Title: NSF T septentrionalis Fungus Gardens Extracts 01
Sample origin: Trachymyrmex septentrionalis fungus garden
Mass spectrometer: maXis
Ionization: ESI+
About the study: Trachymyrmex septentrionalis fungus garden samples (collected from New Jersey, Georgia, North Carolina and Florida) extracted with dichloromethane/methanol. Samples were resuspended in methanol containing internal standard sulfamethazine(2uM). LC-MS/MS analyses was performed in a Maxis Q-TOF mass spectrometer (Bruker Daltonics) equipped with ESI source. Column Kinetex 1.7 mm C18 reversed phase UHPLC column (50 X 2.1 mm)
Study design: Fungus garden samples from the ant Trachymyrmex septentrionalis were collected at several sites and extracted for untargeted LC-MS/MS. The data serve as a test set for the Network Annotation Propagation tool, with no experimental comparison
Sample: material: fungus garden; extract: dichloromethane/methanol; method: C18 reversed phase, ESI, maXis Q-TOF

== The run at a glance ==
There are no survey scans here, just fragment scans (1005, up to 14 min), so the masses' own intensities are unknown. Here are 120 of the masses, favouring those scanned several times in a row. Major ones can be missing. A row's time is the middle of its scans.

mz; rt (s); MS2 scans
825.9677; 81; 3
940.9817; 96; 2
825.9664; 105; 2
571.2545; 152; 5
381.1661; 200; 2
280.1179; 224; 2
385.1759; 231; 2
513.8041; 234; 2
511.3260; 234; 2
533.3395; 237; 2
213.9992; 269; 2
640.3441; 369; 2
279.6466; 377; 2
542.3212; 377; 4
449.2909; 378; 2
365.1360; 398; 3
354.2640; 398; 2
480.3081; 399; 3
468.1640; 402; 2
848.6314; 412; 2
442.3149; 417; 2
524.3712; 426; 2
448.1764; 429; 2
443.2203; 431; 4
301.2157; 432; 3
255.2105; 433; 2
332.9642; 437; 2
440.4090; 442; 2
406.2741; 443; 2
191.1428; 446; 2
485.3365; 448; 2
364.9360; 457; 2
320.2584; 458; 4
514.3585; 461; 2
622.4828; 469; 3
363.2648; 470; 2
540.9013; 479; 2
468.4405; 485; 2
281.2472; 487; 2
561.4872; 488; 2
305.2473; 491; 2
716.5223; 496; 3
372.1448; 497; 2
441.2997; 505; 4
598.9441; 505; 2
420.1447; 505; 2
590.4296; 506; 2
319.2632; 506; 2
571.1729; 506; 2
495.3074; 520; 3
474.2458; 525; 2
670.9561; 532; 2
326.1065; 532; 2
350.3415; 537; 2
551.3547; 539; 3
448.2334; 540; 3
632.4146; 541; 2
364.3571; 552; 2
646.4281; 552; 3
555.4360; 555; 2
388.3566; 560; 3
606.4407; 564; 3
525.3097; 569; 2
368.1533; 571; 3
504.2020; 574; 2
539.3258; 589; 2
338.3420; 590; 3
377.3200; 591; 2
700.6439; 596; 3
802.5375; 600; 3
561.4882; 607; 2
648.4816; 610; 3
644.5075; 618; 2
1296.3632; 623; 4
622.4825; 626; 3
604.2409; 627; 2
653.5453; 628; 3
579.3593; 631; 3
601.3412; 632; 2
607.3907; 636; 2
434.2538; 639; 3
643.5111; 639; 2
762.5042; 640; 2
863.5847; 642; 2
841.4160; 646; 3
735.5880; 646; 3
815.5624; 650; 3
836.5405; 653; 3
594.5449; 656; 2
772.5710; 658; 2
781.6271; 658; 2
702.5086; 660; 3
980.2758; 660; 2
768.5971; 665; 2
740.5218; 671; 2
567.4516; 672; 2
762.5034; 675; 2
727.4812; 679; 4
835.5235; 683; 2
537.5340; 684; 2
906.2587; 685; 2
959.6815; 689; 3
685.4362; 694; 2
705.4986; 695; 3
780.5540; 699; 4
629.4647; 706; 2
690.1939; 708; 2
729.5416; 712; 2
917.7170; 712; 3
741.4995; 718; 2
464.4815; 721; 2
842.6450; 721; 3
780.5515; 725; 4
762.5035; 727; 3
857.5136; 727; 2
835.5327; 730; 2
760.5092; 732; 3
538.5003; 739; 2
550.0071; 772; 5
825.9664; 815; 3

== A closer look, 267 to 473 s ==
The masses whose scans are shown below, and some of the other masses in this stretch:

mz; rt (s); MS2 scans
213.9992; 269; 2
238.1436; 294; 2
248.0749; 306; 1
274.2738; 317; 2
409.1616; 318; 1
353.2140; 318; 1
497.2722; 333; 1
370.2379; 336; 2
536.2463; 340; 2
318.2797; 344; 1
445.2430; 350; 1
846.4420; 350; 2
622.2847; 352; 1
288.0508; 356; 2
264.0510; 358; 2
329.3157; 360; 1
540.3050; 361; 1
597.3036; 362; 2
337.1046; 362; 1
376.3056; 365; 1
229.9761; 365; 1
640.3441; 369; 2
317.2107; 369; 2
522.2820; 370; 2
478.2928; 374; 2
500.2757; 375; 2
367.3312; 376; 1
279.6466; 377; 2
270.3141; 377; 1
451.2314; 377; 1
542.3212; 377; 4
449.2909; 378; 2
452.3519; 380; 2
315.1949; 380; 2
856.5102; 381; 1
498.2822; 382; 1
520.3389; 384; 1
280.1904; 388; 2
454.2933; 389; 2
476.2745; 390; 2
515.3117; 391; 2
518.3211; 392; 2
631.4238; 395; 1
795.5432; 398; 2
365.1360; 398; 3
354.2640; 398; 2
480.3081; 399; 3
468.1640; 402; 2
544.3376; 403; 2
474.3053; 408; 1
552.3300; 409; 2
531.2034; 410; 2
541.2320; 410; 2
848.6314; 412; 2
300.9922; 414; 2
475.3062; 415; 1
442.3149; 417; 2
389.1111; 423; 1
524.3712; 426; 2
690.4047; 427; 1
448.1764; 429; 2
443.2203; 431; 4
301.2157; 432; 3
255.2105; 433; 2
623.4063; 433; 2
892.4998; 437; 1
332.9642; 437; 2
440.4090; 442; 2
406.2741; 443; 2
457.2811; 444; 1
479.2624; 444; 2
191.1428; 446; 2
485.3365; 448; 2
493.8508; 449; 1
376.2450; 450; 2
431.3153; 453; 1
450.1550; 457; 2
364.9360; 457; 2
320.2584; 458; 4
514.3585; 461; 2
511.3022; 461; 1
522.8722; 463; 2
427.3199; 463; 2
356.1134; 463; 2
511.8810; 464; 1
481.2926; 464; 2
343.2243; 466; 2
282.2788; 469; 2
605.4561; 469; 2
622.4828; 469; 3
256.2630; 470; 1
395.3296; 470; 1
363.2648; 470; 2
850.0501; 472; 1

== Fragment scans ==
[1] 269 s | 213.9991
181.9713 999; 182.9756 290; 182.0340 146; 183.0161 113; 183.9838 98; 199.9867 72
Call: Reads as inorganic or metal-containing ion. A better scan would help confirm this.

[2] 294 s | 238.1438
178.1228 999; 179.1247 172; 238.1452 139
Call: C13H20NO3+; most likely C13H19NO3 as [M+H]+. No structure assigned. A better scan would help confirm this.
Fragment ions:
- 238.1452 C13H20NO3+ (precursor)
- 178.1228 C11H16NO+ loss of C2H4O2

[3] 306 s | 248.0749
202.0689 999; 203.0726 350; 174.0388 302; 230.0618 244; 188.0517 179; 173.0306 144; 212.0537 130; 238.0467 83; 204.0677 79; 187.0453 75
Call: C13H14NO2S+; most likely C13H13NO2S as [M+H]+. No structure assigned. A better scan would help confirm this.
Structure candidates for C13H13NO2S [M+H]+, most likely first:
- 2-(4-methylquinolin-2-yl)sulfanylpropanoic acid, Cc1cc(SC(C)C(=O)O)nc2ccccc12 18%
- none of these 82%
Fragment ions:
- 202.0689 C12H12NS+ loss of CH2O2
- 188.0517 C11H10NS+ loss of C2H4O2

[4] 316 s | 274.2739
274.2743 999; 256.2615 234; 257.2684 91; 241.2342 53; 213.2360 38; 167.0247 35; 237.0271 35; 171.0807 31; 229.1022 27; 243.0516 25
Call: Tentative composition C16H36NO2+.

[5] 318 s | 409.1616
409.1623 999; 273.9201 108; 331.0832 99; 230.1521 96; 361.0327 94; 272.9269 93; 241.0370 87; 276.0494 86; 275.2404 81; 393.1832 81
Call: Tentative composition C22H26NaO6+. A better scan would help confirm this.

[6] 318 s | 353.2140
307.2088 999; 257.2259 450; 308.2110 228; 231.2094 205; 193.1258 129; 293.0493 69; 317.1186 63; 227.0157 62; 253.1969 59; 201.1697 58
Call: C20H33O3S+; most likely C20H32O3S as [M+H]+. No structure assigned. Likely class: Benzene and substituted derivatives.
Structure candidates for C20H32O3S [M+H]+, most likely first:
- 2-(3,5-ditert-butyl-4-hydroxyphenyl)sulfanylhexanoic acid, CCCCC(Sc1cc(C(C)(C)C)c(O)c(C(C)(C)C)c1)C(=O)O 38%
- CCCC(C)(Sc1cc(C(C)(C)C)c(O)c(C(C)(C)C)c1)C(=O)O 3%
- none of these 59%
Fragment ions:
- 307.2088 C19H31OS+ loss of CH2O2
- 257.2259 C19H29+ loss of CH4O3S
- 231.2094 C17H27+
- 193.1258 C9H21O2S+

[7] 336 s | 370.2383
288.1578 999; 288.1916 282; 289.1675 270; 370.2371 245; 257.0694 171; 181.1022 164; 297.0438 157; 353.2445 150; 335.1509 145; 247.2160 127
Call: Tentative composition C23H32NO3+. A better scan would help confirm this.

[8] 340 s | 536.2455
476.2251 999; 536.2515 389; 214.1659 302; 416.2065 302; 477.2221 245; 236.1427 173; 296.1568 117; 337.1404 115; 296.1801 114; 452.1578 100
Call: Tentative composition C25H39NNaO10+. A better scan would help confirm this.
Fragment ions:
- 536.2515 C25H39NNaO10+ (precursor)
- 476.2251 C23H35NNaO8+ loss of C2H4O2
- 416.2065 C23H30NO6+
- 236.1427 C17H18N+

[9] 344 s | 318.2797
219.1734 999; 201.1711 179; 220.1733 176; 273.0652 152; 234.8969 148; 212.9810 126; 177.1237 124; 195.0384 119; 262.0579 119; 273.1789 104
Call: Tentative composition C21H36NO+. Some main peaks are unassigned, so the spectrum may be mixed.

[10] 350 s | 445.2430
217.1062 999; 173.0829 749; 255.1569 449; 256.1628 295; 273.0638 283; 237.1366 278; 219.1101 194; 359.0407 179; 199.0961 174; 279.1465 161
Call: Tentative composition C22H37O9+. This ion alone may not settle the call. Some main peaks are unassigned, so the spectrum may be mixed.

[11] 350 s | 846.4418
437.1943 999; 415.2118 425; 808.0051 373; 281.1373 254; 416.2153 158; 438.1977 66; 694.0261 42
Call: Tentative composition C48H64NO12+. This ion alone may not settle the call.
Fragment ions:
- 437.1943 C26H29O6+
- 415.2118 C24H31O6+
- 281.1373 C15H21O5+

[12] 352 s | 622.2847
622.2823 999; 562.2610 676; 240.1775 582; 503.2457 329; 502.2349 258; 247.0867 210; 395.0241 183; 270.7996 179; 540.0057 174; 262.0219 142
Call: Tentative composition C29H45NNaO12+. A better scan would help confirm this.

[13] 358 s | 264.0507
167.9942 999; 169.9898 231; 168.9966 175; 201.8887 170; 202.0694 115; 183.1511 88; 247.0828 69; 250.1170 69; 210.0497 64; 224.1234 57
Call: Tentative composition C13H14NOS2+. A better scan would help confirm this.
Structure candidates for C13H13NOS2 [M+H]+, most likely first:
- 2-(1,3-benzothiazol-2-ylsulfanyl)cyclohexan-1-one, O=C1CCCCC1Sc1nc2ccccc2s1 29%
- none of these 71%
Fragment ions:
- 167.9942 C7H6NS2+ loss of C6H8O

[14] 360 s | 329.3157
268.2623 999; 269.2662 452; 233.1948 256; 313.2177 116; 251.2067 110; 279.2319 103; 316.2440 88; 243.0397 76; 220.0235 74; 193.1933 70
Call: Composition C19H41N2O2+; not identified further. A better scan would help confirm this. Some main peaks are unassigned, so the spectrum may be mixed.

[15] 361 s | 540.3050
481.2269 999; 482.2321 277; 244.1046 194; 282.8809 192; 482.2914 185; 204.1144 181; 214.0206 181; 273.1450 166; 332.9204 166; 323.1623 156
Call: Tentative composition C26H48NNaO7P+. Some main peaks are unassigned, so the spectrum may be mixed.

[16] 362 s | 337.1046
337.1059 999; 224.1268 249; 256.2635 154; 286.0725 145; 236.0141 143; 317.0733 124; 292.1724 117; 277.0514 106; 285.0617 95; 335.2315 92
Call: Tentative composition C18H18NaO5+. This ion alone may not settle the call.

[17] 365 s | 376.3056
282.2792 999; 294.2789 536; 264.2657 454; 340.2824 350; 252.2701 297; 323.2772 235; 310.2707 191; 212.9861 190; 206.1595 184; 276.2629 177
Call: Tentative composition C20H42NO5+.

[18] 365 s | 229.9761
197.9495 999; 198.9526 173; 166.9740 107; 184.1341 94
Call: Reads as inorganic or metal-containing ion. A better scan would help confirm this.

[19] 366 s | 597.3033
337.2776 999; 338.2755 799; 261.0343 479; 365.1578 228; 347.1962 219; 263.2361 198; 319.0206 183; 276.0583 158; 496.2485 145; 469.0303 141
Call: Tentative composition C27H50O12P+. A better scan would help confirm this.

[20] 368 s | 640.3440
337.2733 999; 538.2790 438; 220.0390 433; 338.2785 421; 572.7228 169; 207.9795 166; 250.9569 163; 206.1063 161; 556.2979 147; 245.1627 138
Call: Composition C29H55NO12P+; not identified further. A better scan would help confirm this.
Structure candidates for C29H54NO12P [M+H]+, most likely first:
- CCCCCC=CCC=CCCCCCCCC(=O)OCC(O)COP(=O)(O)OCCNCC1(O)OCC(O)C(O)C1O 15%
- Hexosyl LPE 18:2, CCCCCC=CCC=CCCCCCCCC(=O)OC(CO)COP(=O)(O)OCCNC1OC(CO)C(O)C(O)C1O 10%
- CCCCCC=CCC=CCCCCCCCC(=O)OC(CO)COP(=O)(O)OCCNCC1(O)OCC(O)C(O)C1O 4%
- none of these 71%
Fragment ions:
- 538.2790 C24H45NO10P+
- 337.2733 C21H37O3+

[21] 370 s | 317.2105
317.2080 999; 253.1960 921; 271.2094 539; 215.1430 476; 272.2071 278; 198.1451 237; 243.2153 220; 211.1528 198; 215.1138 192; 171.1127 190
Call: No confident match or formula.

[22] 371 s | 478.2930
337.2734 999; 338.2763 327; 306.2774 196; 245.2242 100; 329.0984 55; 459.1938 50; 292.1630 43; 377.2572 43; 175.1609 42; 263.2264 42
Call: Lipid: LPE 18:2 (C23H44NO7P, [M+H]+). Double-bond position and branching are not determined.
Fragment ions:
- 337.2734 C21H37O3+
- 306.2774 C20H36NO+

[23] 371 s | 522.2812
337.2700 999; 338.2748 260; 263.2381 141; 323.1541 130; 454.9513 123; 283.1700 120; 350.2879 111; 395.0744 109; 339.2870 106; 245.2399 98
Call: Tentative composition C24H45NO9P+.

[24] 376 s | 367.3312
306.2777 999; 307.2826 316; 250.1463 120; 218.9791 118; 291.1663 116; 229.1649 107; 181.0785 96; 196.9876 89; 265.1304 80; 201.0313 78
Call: Tentative composition C22H43N2O2+.
Structure candidates, most likely first:
- N-[2-(2-hydroxyethylamino)ethyl]octadeca-9,12-dienamide, CCCCCC=CCC=CCCCCCCCC(=O)NCCNCCO as [M+H]+ 14%
- CCCCCCC(O)CC=CCCCCCCCC(=O)NCCNCCO as [M+H-H2O]+ 9%
- none of these 77%
Fragment ions:
- 306.2777 C20H36NO+ loss of C2H7NO

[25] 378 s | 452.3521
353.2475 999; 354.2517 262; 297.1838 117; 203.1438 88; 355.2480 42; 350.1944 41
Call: Tentative composition C30H46NO2+. A better scan would help confirm this.
Fragment ions:
- 353.2475 C24H33O2+ loss of C6H13N
- 297.1838 C20H25O2+
- 203.1438 C14H19O+

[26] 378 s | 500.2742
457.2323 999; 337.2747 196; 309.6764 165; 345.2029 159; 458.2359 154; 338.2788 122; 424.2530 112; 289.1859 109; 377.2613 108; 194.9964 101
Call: Elutes with scan 22, and the two masses fit one molecule, C23H44NO7P, as [M+H]+ there and [M+Na]+ here. Probably LPE 18:2, C23H44NO7P, as [M+Na]+.
Fragment ions:
- 457.2323 C21H39NaO7P+ loss of C2H5N
- 337.2747 C21H37O3+

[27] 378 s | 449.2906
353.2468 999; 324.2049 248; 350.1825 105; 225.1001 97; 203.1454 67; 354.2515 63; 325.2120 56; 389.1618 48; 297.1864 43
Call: Tentatively O=C(Nc1ccc(Cc2ccc(NC(=O)NC3CCCCC3)cc2)cc1)NC1CCCCC1 (C27H36N4O2, [M+H]+). A better scan would help confirm this.
Structure candidates for C27H36N4O2 [M+H]+, most likely first:
- O=C(Nc1ccc(Cc2ccc(NC(=O)NC3CCCCC3)cc2)cc1)NC1CCCCC1 52%
- none of these 48%
Fragment ions:
- 353.2468 C24H33O2+ loss of C3H4N4

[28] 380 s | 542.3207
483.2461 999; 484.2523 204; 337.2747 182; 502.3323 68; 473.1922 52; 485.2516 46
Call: C26H50NNaO7P+; most likely C26H50NO7P as [M+Na]+. No structure assigned. Likely class: Glycerophospholipids.
Fragment ions:
- 483.2461 C23H41NaO7P+ loss of C3H9N
- 337.2747 C21H37O3+

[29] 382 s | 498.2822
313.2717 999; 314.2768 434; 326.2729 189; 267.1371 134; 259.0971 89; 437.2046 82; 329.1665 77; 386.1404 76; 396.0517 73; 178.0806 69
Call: Tentative composition C22H45NO9P+.

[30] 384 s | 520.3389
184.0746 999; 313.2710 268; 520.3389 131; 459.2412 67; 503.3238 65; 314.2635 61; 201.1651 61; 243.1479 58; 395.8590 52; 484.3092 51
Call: A weak lead: LPC 18:2, C26H50NO7P, [M+H]+.
Fragment ions:
- 520.3389 C26H51NO7P+ (precursor)
- 184.0746 C12H10NO+

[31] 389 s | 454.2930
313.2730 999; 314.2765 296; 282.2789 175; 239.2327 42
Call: lysophosphatidylethanolamine; LPE 16:0; C21H44NO7P; [M+H]+.
Fragment ions:
- 313.2730 C19H37O3+
- 282.2789 C18H36NO+

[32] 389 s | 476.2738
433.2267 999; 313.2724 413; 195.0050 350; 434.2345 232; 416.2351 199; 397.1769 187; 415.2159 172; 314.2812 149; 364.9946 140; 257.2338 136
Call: Appears at about the same time as scan 31, and the two masses fit one molecule, C21H44NO7P, as [M+H]+ there and [M+Na]+ here. The ion is then C21H44NNaO7P+.

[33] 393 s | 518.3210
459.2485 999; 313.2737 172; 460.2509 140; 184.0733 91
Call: Probably LPC 16:0, C24H50NO7P, as [M+Na]+.
Fragment ions:
- 459.2485 C21H41NaO7P+ loss of C3H9N
- 313.2737 C19H37O3+

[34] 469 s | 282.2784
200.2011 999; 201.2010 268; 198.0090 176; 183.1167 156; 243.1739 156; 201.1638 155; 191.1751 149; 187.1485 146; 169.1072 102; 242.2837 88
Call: C18H36NO+; most likely C18H35NO as [M+H]+. No structure assigned. Some main peaks are unassigned, so the spectrum may be mixed.

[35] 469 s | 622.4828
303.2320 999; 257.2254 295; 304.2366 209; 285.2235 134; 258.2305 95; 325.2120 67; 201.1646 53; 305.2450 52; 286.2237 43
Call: Composition C40H64NO4+; not identified further. A better scan would help confirm this.
Fragment ions:
- 303.2320 C20H31O2+
- 257.2254 C19H29+

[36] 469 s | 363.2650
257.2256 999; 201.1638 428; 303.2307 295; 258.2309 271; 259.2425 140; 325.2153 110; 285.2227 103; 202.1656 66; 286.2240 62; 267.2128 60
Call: Tentative composition C21H35N2O3+. A better scan would help confirm this.
Fragment ions:
- 303.2307 C20H31O2+ loss of CH4N2O
- 259.2425 C19H31+
- 257.2256 C19H29+
- 201.1638 C15H21+

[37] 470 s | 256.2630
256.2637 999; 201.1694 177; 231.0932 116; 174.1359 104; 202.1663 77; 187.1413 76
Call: Tentative composition C16H34NO+.

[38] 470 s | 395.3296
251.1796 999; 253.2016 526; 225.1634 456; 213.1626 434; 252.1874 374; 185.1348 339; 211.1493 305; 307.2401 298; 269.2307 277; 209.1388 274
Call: Tentative composition C28H43O+. Some main peaks are unassigned, so the spectrum may be mixed.

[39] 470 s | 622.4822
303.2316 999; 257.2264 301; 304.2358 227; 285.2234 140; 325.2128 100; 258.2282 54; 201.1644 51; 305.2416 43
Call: Composition C40H64NO4+; not identified further. A better scan would help confirm this.
Fragment ions:
- 303.2316 C20H31O2+
- 257.2264 C19H29+
- 201.1644 C15H21+

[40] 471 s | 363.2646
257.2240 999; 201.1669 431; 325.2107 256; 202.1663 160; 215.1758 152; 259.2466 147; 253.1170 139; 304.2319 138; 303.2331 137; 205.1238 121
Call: Tentative composition C21H35N2O3+. A better scan would help confirm this.

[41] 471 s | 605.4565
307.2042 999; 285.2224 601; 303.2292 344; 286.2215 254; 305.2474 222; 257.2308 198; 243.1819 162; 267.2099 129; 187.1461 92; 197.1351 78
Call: Tentative composition C40H61O4+. This ion alone may not settle the call.
Fragment ions:
- 307.2042 C22H27O+
- 305.2474 C20H33O2+
- 285.2224 C20H29O+
- 267.2099 C20H27+

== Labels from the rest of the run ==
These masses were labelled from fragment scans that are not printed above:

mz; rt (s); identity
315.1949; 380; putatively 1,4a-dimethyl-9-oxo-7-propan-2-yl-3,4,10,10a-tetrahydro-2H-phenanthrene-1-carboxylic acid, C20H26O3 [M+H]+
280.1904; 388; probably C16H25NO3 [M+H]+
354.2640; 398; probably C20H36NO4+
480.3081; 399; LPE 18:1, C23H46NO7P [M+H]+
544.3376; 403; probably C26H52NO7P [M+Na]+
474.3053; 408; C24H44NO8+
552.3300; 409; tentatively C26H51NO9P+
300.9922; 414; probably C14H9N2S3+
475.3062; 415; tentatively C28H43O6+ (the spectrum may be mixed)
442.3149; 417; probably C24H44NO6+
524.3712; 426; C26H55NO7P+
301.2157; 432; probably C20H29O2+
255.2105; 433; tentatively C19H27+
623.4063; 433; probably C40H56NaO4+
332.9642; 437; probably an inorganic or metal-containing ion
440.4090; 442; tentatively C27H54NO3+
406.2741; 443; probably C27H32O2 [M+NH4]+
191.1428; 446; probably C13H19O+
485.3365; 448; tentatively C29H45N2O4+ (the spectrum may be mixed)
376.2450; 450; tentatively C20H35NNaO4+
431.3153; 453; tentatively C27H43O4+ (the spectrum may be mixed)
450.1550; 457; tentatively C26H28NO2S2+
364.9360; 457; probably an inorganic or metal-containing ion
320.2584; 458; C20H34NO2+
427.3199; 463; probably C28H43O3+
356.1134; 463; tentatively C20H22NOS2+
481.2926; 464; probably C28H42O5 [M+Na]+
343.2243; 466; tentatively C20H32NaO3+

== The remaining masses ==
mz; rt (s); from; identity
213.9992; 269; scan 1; probably an inorganic or metal-containing ion
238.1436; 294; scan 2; probably C13H19NO3 [M+H]+
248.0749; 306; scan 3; probably C13H13NO2S [M+H]+
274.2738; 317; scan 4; tentatively C16H36NO2+
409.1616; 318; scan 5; tentatively C22H26NaO6+
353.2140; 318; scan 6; probably C20H32O3S [M+H]+
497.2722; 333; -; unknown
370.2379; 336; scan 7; tentatively C23H32NO3+
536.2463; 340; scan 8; tentatively C25H39NNaO10+
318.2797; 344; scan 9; tentatively C21H36NO+ (the spectrum may be mixed)
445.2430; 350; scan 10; tentatively C22H37O9+ (the spectrum may be mixed)
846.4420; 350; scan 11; tentatively C48H64NO12+
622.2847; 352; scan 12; tentatively C29H45NNaO12+
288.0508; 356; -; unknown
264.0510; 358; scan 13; tentatively C13H14NOS2+
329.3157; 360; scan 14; probably C19H41N2O2+ (the spectrum may be mixed)
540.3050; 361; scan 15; tentatively C26H48NNaO7P+ (the spectrum may be mixed)
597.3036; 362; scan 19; tentatively C27H50O12P+
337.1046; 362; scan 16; tentatively C18H18NaO5+
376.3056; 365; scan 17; tentatively C20H42NO5+
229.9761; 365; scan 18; probably an inorganic or metal-containing ion
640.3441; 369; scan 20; probably C29H55NO12P+
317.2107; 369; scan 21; unknown
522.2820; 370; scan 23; tentatively C24H45NO9P+
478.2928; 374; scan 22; LPE 18:2, C23H44NO7P [M+H]+
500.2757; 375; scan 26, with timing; probably [M+Na]+ of the molecule that gives 478.2928 (LPE 18:2)
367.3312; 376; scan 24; tentatively C22H43N2O2+
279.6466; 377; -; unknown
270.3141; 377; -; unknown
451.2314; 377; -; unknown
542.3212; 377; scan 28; probably C26H50NO7P [M+Na]+
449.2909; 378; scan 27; tentatively O=C(Nc1ccc(Cc2ccc(NC(=O)NC3CCCCC3)cc2)cc1)NC1CCCCC1, C27H36N4O2 [M+H]+, usually a lab contaminant
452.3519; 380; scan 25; tentatively C30H46NO2+
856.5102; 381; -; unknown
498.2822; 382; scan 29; tentatively C22H45NO9P+
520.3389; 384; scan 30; tentatively LPC 18:2, C26H50NO7P [M+H]+
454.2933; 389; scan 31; LPE 16:0, C21H44NO7P [M+H]+
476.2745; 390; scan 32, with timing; probably [M+Na]+ of the molecule that gives 454.2933 (LPE 16:0)
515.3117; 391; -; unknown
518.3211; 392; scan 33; likely LPC 16:0, C24H50NO7P [M+Na]+
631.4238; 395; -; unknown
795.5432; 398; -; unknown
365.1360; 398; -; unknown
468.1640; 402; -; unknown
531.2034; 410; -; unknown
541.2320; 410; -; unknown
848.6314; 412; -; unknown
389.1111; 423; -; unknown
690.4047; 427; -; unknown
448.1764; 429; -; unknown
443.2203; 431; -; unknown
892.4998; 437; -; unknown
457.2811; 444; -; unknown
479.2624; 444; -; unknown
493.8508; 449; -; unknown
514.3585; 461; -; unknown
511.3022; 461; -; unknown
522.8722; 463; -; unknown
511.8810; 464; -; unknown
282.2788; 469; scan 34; probably C18H35NO [M+H]+ (the spectrum may be mixed)
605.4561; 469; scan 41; tentatively C40H61O4+
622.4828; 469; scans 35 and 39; probably C40H64NO4+
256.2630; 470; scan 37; tentatively C16H34NO+
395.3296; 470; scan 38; tentatively C28H43O+ (the spectrum may be mixed)
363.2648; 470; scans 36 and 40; tentatively C21H35N2O3+
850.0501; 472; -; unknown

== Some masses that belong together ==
- At 374 s, 2 masses probably come from one molecule, LPE 18:2 (C23H44NO7P): 478.2928 [M+H]+ and 500.2757 [M+Na]+.
- At 389 s, 2 masses probably come from one molecule, LPE 16:0 (C21H44NO7P): 454.2933 [M+H]+ and 476.2745 [M+Na]+.